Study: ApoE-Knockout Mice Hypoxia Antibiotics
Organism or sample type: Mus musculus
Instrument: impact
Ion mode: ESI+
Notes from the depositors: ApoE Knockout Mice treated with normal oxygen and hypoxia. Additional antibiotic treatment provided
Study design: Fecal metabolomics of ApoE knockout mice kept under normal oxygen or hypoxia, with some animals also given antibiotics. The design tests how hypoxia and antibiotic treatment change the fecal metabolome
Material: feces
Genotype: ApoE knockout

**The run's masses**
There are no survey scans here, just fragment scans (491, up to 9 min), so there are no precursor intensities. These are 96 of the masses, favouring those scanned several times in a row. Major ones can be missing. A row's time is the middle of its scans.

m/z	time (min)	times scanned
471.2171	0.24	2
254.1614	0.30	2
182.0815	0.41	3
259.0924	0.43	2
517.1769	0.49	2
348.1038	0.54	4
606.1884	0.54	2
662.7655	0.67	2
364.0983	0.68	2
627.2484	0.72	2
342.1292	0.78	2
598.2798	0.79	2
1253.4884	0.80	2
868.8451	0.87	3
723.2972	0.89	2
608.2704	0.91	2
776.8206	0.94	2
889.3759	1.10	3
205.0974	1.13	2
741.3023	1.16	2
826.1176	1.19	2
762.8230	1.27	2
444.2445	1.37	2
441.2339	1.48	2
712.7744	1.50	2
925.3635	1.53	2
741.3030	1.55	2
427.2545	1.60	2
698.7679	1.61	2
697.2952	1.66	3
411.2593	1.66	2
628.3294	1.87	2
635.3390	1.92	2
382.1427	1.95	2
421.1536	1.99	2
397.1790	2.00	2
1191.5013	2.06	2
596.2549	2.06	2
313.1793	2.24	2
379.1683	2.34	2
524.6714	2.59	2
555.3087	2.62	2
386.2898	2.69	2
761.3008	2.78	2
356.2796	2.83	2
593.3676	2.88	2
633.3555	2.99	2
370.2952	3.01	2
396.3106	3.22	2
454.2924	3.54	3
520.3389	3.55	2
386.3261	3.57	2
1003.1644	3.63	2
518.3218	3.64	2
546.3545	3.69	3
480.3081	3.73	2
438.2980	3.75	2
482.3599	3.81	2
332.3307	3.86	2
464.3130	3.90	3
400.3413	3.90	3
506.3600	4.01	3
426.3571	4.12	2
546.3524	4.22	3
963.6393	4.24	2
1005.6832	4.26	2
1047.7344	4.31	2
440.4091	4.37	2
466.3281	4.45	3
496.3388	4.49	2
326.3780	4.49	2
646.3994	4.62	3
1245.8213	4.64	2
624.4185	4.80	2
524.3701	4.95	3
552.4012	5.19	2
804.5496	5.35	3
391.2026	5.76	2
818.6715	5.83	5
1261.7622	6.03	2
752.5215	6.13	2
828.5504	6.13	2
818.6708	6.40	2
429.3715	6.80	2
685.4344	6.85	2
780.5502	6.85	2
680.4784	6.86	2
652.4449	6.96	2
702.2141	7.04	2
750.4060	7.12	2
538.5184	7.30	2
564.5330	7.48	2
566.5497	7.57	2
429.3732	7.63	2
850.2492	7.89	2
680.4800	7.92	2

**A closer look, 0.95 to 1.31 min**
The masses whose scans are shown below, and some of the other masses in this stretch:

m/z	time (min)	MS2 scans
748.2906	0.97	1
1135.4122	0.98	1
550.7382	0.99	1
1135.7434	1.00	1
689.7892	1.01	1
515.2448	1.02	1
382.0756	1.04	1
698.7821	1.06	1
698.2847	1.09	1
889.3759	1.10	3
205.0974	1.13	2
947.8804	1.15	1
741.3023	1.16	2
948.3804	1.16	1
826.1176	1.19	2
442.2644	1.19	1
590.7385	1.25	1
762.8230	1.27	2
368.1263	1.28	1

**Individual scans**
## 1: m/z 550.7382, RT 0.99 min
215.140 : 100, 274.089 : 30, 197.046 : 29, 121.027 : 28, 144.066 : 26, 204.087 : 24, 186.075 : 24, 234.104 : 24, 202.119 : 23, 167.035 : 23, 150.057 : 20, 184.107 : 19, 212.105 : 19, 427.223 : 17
No formula scored well. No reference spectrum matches.

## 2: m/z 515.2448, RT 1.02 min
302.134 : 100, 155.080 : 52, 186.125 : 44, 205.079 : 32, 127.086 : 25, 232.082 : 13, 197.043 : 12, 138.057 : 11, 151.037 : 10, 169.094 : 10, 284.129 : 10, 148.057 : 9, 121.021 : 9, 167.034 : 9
C21H35N6O9+; most likely C21H34N6O9 as [M+H]+. No structure assigned. A better scan would help confirm this.
Possible structures for C21H34N6O9 [M+H]+ (probability):
- CC(C)C(NC(=O)C(N)CC(N)=O)C(=O)N1CCCC1C(=O)NCC(=O)NC(CCC(=O)O)C(=O)O (in silico), p=0.17
- other, p=0.83
Peak formulas, by exact mass:
- m/z 127.086 C6H11N2O+
- m/z 151.037 C6H5N3O2+•
- m/z 155.080 C5H9N5O+•
- m/z 197.043 C9H9O5+
- m/z 302.134 C12H20N3O6+

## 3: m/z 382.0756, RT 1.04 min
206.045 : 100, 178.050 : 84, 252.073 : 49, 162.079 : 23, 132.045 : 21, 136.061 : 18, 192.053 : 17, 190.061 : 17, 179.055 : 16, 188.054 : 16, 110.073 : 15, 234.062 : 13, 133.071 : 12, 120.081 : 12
Ion formula probably C16H16NO10+. A better scan would help confirm this.

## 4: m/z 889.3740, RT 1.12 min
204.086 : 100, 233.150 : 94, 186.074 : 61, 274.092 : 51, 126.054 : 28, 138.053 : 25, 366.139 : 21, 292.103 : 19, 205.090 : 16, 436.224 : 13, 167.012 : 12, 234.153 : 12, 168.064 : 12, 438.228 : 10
Ion formula probably C35H61N4O22+.
Peak formulas, by exact mass:
- m/z 126.054 C6H8NO2+
- m/z 138.053 C5H6N4O+•
- m/z 168.064 C6H8N4O2+•
- m/z 186.074 C6H10N4O3+•
- m/z 204.086 C8H14NO5+
- m/z 233.150 C10H21N2O4+
- m/z 274.092 C11H16NO7+
- m/z 292.103 C11H18NO8+
- m/z 366.139 C14H24NO10+
- m/z 438.228 C26H32NO5+

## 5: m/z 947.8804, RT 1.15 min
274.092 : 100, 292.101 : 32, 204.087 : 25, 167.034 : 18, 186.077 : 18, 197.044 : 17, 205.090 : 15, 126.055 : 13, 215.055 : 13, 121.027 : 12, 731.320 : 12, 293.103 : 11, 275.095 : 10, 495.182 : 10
Fragments with one fitting formula: 126.055 C6H8NO2+. No formula scored well. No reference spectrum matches.

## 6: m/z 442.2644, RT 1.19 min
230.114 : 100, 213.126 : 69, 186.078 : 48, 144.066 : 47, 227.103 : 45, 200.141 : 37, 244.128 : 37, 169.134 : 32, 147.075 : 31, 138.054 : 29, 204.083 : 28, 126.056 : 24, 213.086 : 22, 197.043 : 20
Fragments with one fitting formula: 169.134 C9H17N2O+. No formula scored well. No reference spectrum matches.

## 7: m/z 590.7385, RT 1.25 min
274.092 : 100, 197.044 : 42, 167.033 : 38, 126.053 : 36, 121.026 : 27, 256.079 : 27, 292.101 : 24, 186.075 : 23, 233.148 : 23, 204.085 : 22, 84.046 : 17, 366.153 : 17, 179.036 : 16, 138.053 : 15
No formula scored well. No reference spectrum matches.

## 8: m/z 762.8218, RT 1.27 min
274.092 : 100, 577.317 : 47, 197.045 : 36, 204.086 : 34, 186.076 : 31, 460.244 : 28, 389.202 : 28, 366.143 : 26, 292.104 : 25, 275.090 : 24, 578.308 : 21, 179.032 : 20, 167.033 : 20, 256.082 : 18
No formula scored well. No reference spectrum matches.

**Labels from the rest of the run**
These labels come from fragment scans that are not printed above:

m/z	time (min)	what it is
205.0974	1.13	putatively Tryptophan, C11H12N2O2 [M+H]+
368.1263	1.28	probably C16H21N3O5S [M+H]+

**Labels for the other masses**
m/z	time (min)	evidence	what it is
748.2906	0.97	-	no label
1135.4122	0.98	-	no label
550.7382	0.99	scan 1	no label
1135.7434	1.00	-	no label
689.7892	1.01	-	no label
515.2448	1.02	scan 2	probably C21H34N6O9 [M+H]+
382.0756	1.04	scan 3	tentatively C16H16NO10+
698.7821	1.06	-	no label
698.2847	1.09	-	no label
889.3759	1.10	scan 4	tentatively C35H61N4O22+
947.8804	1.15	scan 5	no label
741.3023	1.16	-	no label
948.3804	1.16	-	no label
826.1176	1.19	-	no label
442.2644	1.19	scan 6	no label
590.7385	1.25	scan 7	no label
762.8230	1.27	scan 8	no label